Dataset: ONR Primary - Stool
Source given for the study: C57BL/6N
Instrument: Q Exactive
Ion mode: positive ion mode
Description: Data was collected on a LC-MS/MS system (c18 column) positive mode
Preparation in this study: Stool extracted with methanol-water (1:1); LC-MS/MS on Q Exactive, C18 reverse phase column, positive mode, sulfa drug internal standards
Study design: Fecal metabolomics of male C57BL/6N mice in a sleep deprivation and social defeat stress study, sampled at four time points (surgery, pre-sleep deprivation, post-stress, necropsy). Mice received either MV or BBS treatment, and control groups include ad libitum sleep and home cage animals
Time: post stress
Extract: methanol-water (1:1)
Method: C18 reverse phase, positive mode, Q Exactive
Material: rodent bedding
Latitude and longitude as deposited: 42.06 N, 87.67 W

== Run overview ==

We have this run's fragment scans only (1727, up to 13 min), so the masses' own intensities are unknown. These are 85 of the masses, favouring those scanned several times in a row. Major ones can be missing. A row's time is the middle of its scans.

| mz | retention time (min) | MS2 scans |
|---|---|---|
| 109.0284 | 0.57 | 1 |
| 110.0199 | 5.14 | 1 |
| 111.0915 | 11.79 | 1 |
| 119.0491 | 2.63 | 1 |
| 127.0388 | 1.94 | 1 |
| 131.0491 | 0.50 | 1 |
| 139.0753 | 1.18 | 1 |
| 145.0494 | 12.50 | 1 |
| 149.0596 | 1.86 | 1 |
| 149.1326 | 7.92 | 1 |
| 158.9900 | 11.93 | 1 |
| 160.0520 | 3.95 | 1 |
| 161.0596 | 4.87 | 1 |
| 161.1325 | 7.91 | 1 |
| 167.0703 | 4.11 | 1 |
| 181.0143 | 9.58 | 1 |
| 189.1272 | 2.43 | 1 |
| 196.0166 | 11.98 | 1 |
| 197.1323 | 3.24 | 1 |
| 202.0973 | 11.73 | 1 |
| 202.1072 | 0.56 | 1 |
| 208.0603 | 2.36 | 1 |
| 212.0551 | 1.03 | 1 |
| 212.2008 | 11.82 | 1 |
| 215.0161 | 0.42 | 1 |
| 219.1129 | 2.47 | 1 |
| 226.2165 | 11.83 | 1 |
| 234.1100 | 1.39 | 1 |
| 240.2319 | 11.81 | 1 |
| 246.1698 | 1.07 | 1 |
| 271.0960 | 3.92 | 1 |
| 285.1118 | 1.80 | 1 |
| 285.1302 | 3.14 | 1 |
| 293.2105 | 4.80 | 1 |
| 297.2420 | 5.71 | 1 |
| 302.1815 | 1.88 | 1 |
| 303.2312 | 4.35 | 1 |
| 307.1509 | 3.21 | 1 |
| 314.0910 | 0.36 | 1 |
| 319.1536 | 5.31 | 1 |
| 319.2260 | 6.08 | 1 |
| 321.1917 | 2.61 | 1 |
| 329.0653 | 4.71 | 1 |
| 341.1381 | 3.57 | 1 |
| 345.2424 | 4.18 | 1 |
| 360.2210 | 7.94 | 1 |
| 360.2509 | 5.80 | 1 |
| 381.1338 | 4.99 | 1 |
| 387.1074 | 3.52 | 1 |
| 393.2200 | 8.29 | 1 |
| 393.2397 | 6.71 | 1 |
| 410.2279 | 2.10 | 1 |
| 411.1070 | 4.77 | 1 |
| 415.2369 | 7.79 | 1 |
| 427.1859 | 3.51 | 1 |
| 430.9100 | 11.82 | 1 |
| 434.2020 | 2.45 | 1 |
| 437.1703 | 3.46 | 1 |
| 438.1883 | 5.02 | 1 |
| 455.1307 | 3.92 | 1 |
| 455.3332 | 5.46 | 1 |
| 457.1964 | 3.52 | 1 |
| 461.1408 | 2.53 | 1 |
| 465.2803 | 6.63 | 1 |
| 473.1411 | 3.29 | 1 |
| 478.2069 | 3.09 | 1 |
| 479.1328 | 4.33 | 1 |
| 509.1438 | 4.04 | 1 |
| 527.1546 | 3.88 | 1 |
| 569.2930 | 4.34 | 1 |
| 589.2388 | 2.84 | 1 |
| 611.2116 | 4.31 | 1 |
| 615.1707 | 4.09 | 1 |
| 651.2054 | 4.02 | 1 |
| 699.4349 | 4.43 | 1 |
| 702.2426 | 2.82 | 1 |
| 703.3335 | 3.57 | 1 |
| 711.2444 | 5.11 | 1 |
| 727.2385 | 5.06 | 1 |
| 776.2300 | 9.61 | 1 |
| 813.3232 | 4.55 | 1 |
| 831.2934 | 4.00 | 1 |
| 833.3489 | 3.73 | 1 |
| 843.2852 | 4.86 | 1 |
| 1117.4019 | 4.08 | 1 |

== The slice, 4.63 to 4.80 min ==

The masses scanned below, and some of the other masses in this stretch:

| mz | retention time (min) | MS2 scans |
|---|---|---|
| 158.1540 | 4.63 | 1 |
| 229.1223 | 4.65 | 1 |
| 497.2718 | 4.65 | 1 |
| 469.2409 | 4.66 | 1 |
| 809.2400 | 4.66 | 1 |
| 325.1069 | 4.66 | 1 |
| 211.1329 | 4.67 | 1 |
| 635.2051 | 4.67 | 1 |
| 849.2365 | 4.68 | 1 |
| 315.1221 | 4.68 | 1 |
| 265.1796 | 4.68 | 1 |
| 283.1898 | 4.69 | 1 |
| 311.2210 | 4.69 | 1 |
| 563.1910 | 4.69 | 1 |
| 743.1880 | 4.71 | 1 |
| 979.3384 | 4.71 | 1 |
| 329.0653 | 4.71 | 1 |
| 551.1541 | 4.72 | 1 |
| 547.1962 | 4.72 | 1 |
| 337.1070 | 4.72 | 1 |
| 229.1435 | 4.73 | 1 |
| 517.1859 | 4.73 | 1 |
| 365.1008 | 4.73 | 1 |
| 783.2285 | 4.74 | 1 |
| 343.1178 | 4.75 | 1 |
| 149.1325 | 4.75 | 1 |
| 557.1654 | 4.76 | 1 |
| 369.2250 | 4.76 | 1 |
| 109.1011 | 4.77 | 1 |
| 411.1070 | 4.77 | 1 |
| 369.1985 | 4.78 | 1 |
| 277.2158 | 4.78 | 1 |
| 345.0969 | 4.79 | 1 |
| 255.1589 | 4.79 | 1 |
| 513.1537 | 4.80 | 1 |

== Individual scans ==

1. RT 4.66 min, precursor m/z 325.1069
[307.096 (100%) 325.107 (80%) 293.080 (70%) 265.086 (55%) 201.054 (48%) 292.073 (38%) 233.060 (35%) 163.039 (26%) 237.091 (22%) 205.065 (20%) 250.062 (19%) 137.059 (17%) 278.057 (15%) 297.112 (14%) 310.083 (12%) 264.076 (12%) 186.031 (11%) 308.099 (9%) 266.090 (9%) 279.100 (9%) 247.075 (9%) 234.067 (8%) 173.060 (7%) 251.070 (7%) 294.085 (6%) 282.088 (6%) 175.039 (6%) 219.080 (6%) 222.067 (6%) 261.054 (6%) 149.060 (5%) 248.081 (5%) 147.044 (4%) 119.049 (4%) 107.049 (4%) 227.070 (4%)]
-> Composition C19H17O5+; not identified further.
Assigned peaks:
- 325.107 C19H17O5+ (precursor)
- 310.083 C18H14O5+•
- 307.096 C19H15O4+ (H2O lost)
- 297.112 C18H17O4+ (CO lost)
- 293.080 C18H13O4+ (CH4O lost)
- 292.073 C18H12O4+•
- 278.057 C17H10O4+•
- 265.086 C17H13O3+ (C2H4O2 lost)
- 261.054 C17H9O3+
- 251.070 C16H11O3+ (C3H6O2 lost)
- 250.062 C16H10O3+•
- 247.075 C17H11O2+ (C2H6O3 lost)
- 237.091 C16H13O2+ (C3H4O3 lost)
- 233.060 C16H9O2+ (C3H8O3 lost)
- 227.070 C14H11O3+ (C5H6O2 lost)
- 219.080 C16H11O+
- 205.065 C15H9O+
- 201.054 C12H9O3+
- 186.031 C11H6O3+•
- 175.039 C10H7O3+
- 173.060 C11H9O2+
- 163.039 C9H7O3+
- 149.060 C9H9O2+
- 147.044 C9H7O2+
- 137.059 C8H9O2+
- 119.049 C8H7O+
- 107.049 C7H7O+

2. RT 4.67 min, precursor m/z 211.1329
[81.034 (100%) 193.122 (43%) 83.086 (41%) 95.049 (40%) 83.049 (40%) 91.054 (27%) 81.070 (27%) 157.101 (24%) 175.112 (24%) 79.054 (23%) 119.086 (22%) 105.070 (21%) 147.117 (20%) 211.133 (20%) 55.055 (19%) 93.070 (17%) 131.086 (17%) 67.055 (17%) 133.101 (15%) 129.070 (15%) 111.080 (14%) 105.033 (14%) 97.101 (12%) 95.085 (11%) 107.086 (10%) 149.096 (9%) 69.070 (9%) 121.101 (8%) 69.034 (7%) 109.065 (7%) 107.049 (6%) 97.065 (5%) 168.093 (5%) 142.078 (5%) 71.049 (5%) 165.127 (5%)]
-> Composition C12H19O3+; not identified further.
Assigned peaks:
- 211.133 C12H19O3+ (precursor)
- 193.122 C12H17O2+ (H2O lost)
- 175.112 C12H15O+ (2 H2O lost)
- 165.127 C11H17O+ (CH2O2 lost)
- 157.101 C12H13+ (3 H2O lost)
- 149.096 C10H13O+ (C2H6O2 lost)
- 147.117 C11H15+ (CH2O2 + H2O lost)
- 133.101 C10H13+ (C2H6O3 lost)
- 131.086 C10H11+
- 129.070 C10H9+
- 121.101 C9H13+ (C3H6O3 lost)
- 119.086 C9H11+ (C3H8O3 lost)
- 111.080 C7H11O+
- 109.065 C7H9O+
- 107.086 C8H11+
- 107.049 C7H7O+
- 105.070 C8H9+
- 105.033 C7H5O+
- 97.101 C7H13+
- 97.065 C6H9O+
- 95.085 C7H11+
- 95.049 C6H7O+
- 93.070 C7H9+
- 91.054 C7H7+
- 83.086 C6H11+
- 83.049 C5H7O+
- 81.070 C6H9+
- 81.034 C5H5O+
- 79.054 C6H7+
- 71.049 C4H7O+
- 69.070 C5H9+
- 69.034 C4H5O+
- 67.055 C5H7+
- 55.055 C4H7+

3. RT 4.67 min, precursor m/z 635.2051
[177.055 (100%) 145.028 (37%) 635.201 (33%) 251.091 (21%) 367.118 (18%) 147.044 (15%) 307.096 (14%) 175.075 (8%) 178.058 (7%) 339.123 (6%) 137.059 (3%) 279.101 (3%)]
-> Candidate ion formulas, none certain: C27H36N2NaO14+, score 0.33.

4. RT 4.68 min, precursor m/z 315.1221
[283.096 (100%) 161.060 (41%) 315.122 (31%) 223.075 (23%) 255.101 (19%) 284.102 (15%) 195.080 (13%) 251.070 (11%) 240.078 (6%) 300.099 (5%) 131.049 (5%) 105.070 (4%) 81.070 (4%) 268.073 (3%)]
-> Composition C18H19O5+; not identified further.
Assigned peaks:
- 315.122 C18H19O5+ (precursor)
- 283.096 C17H15O4+ (CH4O lost)
- 255.101 C16H15O3+ (C2H4O2 lost)
- 251.070 C16H11O3+
- 223.075 C15H11O2+ (C3H8O3 lost)
- 195.080 C14H11O+
- 161.060 C10H9O2+
- 131.049 C9H7O+
- 105.070 C8H9+

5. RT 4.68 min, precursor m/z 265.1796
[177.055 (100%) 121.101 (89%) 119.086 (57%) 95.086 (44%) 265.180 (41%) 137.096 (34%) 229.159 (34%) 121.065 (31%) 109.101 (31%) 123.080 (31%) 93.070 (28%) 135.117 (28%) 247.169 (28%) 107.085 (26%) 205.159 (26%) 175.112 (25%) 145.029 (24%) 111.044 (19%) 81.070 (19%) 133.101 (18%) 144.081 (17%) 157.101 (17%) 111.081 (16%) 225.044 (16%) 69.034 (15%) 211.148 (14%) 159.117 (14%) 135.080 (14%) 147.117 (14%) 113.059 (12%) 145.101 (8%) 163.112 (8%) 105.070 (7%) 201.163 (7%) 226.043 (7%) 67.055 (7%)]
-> Composition C16H25O3+; not identified further.
Assigned peaks:
- 265.180 C16H25O3+ (precursor)
- 247.169 C16H23O2+ (H2O lost)
- 229.159 C16H21O+ (2 H2O lost)
- 211.148 C16H19+ (3 H2O lost)
- 205.159 C14H21O+ (C2H4O2 lost)
- 201.163 C15H21+ (CH2O2 + H2O lost)
- 175.112 C12H15O+ (C4H10O2 lost)
- 163.112 C11H15O+
- 159.117 C12H15+
- 147.117 C11H15+
- 145.101 C11H13+
- 137.096 C9H13O+
- 135.117 C10H15+
- 135.080 C9H11O+
- 133.101 C10H13+
- 123.080 C8H11O+
- 121.101 C9H13+
- 121.065 C8H9O+
- 119.086 C9H11+
- 113.059 C6H9O2+
- 111.081 C7H11O+
- 111.044 C6H7O2+
- 109.101 C8H13+
- 107.085 C8H11+
- 105.070 C8H9+
- 95.086 C7H11+
- 93.070 C7H9+
- 81.070 C6H9+
- 69.034 C4H5O+
- 67.055 C5H7+

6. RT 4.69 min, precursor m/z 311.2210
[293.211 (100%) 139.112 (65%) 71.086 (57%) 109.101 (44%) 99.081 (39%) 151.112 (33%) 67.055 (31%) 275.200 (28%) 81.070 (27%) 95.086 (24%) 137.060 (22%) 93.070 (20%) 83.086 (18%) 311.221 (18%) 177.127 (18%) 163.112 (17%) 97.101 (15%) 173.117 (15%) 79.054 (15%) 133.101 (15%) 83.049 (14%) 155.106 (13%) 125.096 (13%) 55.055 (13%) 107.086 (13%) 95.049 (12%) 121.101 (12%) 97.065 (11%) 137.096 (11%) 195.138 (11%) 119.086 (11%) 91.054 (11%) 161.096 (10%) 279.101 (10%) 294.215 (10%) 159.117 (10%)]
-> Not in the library, but it fragments like FA 18:3;O offset by +15.9949 = +O. That gives C18H30O4 ([M+H]+). Probably an extra oxygen (hydroxylated or oxidized form); the site is not known. The link is tentative.
Assigned peaks:
- 311.221 C18H31O4+ (precursor)
- 293.211 C18H29O3+ (H2O lost)
- 195.138 C12H19O2+
- 177.127 C12H17O+
- 163.112 C11H15O+
- 161.096 C11H13O+
- 159.117 C12H15+
- 151.112 C10H15O+
- 139.112 C9H15O+
- 137.096 C9H13O+
- 133.101 C10H13+
- 125.096 C8H13O+
- 121.101 C9H13+
- 119.086 C9H11+
- 109.101 C8H13+
- 107.086 C8H11+
- 99.081 C6H11O+
- 97.101 C7H13+
- 97.065 C6H9O+
- 95.086 C7H11+
- 95.049 C6H7O+
- 93.070 C7H9+
- 91.054 C7H7+
- 83.086 C6H11+
- 83.049 C5H7O+
- 81.070 C6H9+
- 79.054 C6H7+
- 71.086 C5H11+
- 67.055 C5H7+
- 55.055 C4H7+

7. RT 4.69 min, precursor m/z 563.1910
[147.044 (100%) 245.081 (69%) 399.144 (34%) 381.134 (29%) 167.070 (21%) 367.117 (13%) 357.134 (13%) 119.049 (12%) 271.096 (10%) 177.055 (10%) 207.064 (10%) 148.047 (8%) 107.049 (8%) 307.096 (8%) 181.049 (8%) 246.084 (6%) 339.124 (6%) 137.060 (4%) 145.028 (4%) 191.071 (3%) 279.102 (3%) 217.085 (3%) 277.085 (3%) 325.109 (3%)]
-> Composition C31H31O10+; not identified further.
Candidates for C31H30O10 [M+H]+, with the chance of each:
- 0.08 COC(=O)C=Cc1cc(OC)c2c(c1)C(COC(=O)C=Cc1ccc(O)cc1)C(c1cc(OC)c(O)c(OC)c1)O2 (in silico)
- 0.06 COc1cc(C=C(C=O)C(=Cc2cc(OC)c(O)c(OC)c2)COC(=O)C=Cc2ccc(O)cc2)cc(OC)c1O (in silico)
- 0.86 other
Assigned peaks:
- 399.144 C22H23O7+
- 381.134 C22H21O6+
- 367.117 C21H19O6+
- 339.124 C20H19O5+
- 307.096 C19H15O4+
- 271.096 C16H15O4+
- 245.081 C14H13O4+
- 207.064 C11H11O4+
- 181.049 C9H9O4+
- 177.055 C10H9O3+
- 167.070 C9H11O3+
- 147.044 C9H7O2+
- 119.049 C8H7O+
- 107.049 C7H7O+

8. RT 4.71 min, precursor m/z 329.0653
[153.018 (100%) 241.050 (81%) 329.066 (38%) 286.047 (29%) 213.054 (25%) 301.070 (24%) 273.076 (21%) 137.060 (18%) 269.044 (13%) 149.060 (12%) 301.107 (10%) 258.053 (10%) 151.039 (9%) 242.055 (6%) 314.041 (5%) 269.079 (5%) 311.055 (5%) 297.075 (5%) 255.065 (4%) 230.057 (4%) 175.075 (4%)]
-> Composition C17H13O7+; not identified further.
Assigned peaks:
- 329.066 C17H13O7+ (precursor)
- 311.055 C17H11O6+ (H2O lost)
- 301.070 C16H13O6+ (CO lost)
- 286.047 C15H10O6+•
- 273.076 C15H13O5+ (C2O2 lost)
- 269.044 C15H9O5+ (C2H4O2 lost)
- 255.065 C15H11O4+ (C2H2O3 lost)
- 241.050 C14H9O4+ (C3H4O3 lost)
- 213.054 C13H9O3+
- 153.018 C7H5O4+
- 151.039 C8H7O3+
- 149.060 C9H9O2+

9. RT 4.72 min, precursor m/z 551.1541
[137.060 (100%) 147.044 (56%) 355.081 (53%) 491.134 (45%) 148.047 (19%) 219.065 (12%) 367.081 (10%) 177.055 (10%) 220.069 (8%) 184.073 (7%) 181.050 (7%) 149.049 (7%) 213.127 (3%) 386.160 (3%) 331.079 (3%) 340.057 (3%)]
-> Likely formula C29H26O11 ([M+H]+, ion C29H27O11+).
Assigned peaks:
- 491.134 C27H23O9+ (C2H4O2 lost)
- 367.081 C20H15O7+
- 355.081 C19H15O7+
- 219.065 C12H11O4+
- 181.050 C9H9O4+
- 177.055 C10H9O3+
- 147.044 C9H7O2+
- 137.060 C8H9O2+

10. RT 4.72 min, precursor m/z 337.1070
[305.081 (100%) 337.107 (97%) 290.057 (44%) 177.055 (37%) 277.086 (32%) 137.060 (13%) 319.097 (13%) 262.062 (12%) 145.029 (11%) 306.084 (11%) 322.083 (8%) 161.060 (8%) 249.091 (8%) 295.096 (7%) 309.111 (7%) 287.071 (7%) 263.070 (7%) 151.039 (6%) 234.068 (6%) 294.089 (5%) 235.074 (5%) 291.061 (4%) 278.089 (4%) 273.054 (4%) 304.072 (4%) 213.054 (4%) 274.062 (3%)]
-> Composition C20H17O5+; not identified further.
Assigned peaks:
- 337.107 C20H17O5+ (precursor)
- 319.097 C20H15O4+ (H2O lost)
- 309.111 C19H17O4+ (CO lost)
- 305.081 C19H13O4+ (CH4O lost)
- 295.096 C18H15O4+ (C2H2O lost)
- 290.057 C18H10O4+•
- 287.071 C19H11O3+
- 277.086 C18H13O3+ (C2H4O2 lost)
- 263.070 C17H11O3+ (C3H6O2 lost)
- 262.062 C17H10O3+•
- 249.091 C17H13O2+ (C3H4O3 lost)
- 235.074 C16H11O2+
- 177.055 C10H9O3+
- 161.060 C10H9O2+
- 151.039 C8H7O3+
- 145.029 C9H5O2+
- 137.060 C8H9O2+

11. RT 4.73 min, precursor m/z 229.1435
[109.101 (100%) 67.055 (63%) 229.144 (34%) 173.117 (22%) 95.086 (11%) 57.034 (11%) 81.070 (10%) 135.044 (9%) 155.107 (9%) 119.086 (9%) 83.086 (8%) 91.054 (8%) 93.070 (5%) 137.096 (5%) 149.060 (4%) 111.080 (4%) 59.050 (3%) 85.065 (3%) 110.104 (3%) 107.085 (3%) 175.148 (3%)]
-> Likely formula C12H20O4 ([M+H]+, ion C12H21O4+).
Assigned peaks:
- 229.144 C12H21O4+ (precursor)
- 173.117 C9H17O3+ (C3H4O lost)
- 155.107 C9H15O2+ (C3H6O2 lost)
- 149.060 C9H9O2+
- 137.096 C9H13O+ (C3H8O3 lost)
- 119.086 C9H11+
- 111.080 C7H11O+
- 109.101 C8H13+
- 95.086 C7H11+
- 93.070 C7H9+
- 91.054 C7H7+
- 83.086 C6H11+
- 81.070 C6H9+
- 67.055 C5H7+
- 57.034 C3H5O+

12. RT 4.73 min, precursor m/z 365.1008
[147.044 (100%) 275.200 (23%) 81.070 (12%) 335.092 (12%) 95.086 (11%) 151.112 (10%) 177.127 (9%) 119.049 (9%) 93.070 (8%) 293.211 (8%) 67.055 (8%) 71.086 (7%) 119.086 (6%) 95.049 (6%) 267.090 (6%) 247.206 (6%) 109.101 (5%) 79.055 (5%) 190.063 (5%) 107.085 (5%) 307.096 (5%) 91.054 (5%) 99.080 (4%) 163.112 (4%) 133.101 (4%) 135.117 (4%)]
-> Ion formula probably C19H18NaO6+. This ion alone may not settle the call.
Assigned peaks:
- 307.096 C19H15O4+
- 163.112 C11H15O+
- 147.044 C9H7O2+
- 133.101 C10H13+
- 119.086 C9H11+
- 119.049 C8H7O+
- 109.101 C8H13+
- 107.085 C8H11+
- 99.080 C6H11O+
- 95.086 C7H11+
- 95.049 C6H7O+
- 93.070 C7H9+
- 91.054 C7H7+
- 81.070 C6H9+
- 79.055 C6H7+
- 71.086 C5H11+
- 67.055 C5H7+

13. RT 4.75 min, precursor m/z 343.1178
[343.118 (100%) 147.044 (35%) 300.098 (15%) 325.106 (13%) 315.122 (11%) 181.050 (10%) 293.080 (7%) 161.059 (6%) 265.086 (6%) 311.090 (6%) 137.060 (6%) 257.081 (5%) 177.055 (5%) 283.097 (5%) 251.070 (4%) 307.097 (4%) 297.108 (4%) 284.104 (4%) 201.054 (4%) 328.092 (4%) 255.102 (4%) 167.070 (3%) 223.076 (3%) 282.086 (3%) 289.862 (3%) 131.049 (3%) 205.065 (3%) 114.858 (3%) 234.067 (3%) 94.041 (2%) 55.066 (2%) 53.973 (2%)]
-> Composition C19H19O6+; not identified further.
Assigned peaks:
- 343.118 C19H19O6+ (precursor)
- 325.106 C19H17O5+ (H2O lost)
- 315.122 C18H19O5+ (CO lost)
- 311.090 C18H15O5+ (CH4O lost)
- 307.097 C19H15O4+ (2 H2O lost)
- 300.098 C17H16O5+•
- 293.080 C18H13O4+
- 284.104 C17H16O4+•
- 283.097 C17H15O4+ (C2H4O2 lost)
- 265.086 C17H13O3+ (C2H6O3 lost)
- 257.081 C15H13O4+ (C4H6O2 lost)
- 255.102 C16H15O3+ (C3H4O3 lost)
- 251.070 C16H11O3+ (C3H8O3 lost)
- 205.065 C15H9O+
- 201.054 C12H9O3+
- 181.050 C9H9O4+
- 177.055 C10H9O3+
- 167.070 C9H11O3+
- 161.059 C10H9O2+
- 147.044 C9H7O2+
- 137.060 C8H9O2+
- 131.049 C9H7O+

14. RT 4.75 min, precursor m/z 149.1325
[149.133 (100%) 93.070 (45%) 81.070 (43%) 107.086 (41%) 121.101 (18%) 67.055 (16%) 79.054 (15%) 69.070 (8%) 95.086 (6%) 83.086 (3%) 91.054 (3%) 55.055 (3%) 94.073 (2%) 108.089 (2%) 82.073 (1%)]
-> Composition C11H17+; not identified further.
Assigned peaks:
- 149.133 C11H17+ (precursor)
- 121.101 C9H13+ (C2H4 lost)
- 107.086 C8H11+ (C3H6 lost)
- 95.086 C7H11+ (C4H6 lost)
- 93.070 C7H9+ (C4H8 lost)
- 91.054 C7H7+ (C4H10 lost)
- 83.086 C6H11+ (C5H6 lost)
- 81.070 C6H9+ (C5H8 lost)
- 79.054 C6H7+ (C5H10 lost)
- 69.070 C5H9+ (C6H8 lost)
- 67.055 C5H7+ (C6H10 lost)
- 55.055 C4H7+ (C7H10 lost)

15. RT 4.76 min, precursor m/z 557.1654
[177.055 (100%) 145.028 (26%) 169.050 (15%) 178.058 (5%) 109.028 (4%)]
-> Composition C28H29O12+; not identified further. Class: Cinnamic acids and derivatives.
Assigned peaks:
- 177.055 C10H9O3+
- 169.050 C8H9O4+
- 145.028 C9H5O2+

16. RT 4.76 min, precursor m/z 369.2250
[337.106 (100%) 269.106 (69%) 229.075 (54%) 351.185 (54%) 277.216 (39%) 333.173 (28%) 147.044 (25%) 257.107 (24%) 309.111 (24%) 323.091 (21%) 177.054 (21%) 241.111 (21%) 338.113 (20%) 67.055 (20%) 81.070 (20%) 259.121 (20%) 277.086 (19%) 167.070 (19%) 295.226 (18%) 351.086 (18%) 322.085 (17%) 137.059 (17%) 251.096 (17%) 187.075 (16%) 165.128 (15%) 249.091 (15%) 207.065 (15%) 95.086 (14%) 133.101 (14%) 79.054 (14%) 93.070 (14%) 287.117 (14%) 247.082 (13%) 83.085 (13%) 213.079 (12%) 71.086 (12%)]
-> Low-mass fragments fit 167.070 C9H11O3+, 165.128 C11H17O+, 133.101 C10H13+, 95.086 C7H11+, 93.070 C7H9+, 83.085 C6H11+, 81.070 C6H9+, 79.054 C6H7+, 71.086 C5H11+, 67.055 C5H7+.

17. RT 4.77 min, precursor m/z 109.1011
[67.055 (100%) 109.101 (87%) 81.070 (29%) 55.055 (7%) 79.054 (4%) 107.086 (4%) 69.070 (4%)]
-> Composition C8H13+; not identified further.
Assigned peaks:
- 109.101 C8H13+ (precursor)
- 81.070 C6H9+ (C2H4 lost)
- 79.054 C6H7+ (C2H6 lost)
- 67.055 C5H7+ (C3H6 lost)
- 55.055 C4H7+ (C4H6 lost)

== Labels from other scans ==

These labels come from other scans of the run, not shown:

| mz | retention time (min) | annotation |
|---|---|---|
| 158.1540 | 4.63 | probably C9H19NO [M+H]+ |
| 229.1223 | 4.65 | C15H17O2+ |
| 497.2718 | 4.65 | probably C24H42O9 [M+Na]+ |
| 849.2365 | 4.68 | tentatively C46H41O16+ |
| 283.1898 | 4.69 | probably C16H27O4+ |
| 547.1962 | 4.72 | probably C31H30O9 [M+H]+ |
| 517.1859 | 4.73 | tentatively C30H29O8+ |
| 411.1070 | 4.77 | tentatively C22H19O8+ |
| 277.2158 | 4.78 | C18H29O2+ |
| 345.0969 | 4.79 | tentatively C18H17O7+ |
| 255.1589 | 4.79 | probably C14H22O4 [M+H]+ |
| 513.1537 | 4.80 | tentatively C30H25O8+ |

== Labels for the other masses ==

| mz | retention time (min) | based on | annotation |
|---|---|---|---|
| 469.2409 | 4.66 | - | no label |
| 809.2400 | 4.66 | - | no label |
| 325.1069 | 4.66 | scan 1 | C19H17O5+ |
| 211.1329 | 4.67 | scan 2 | C12H19O3+ |
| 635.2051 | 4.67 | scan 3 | no label |
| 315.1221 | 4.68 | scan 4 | C18H19O5+ |
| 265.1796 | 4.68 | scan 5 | C16H25O3+ |
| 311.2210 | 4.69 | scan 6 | probably C18H30O4 [M+H]+ |
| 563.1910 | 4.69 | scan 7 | C31H31O10+ |
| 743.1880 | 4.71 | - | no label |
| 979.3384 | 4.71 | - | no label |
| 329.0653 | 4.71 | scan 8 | C17H13O7+ |
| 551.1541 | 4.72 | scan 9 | probably C29H26O11 [M+H]+ |
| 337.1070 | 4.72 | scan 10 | C20H17O5+ |
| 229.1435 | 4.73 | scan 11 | probably C12H20O4 [M+H]+ |
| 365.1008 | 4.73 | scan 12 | tentatively C19H18NaO6+ |
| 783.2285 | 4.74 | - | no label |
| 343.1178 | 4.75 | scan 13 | C19H19O6+ |
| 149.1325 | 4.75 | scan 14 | C11H17+ |
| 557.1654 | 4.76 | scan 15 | C28H29O12+ |
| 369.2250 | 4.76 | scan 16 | no label |
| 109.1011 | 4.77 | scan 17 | C8H13+ |
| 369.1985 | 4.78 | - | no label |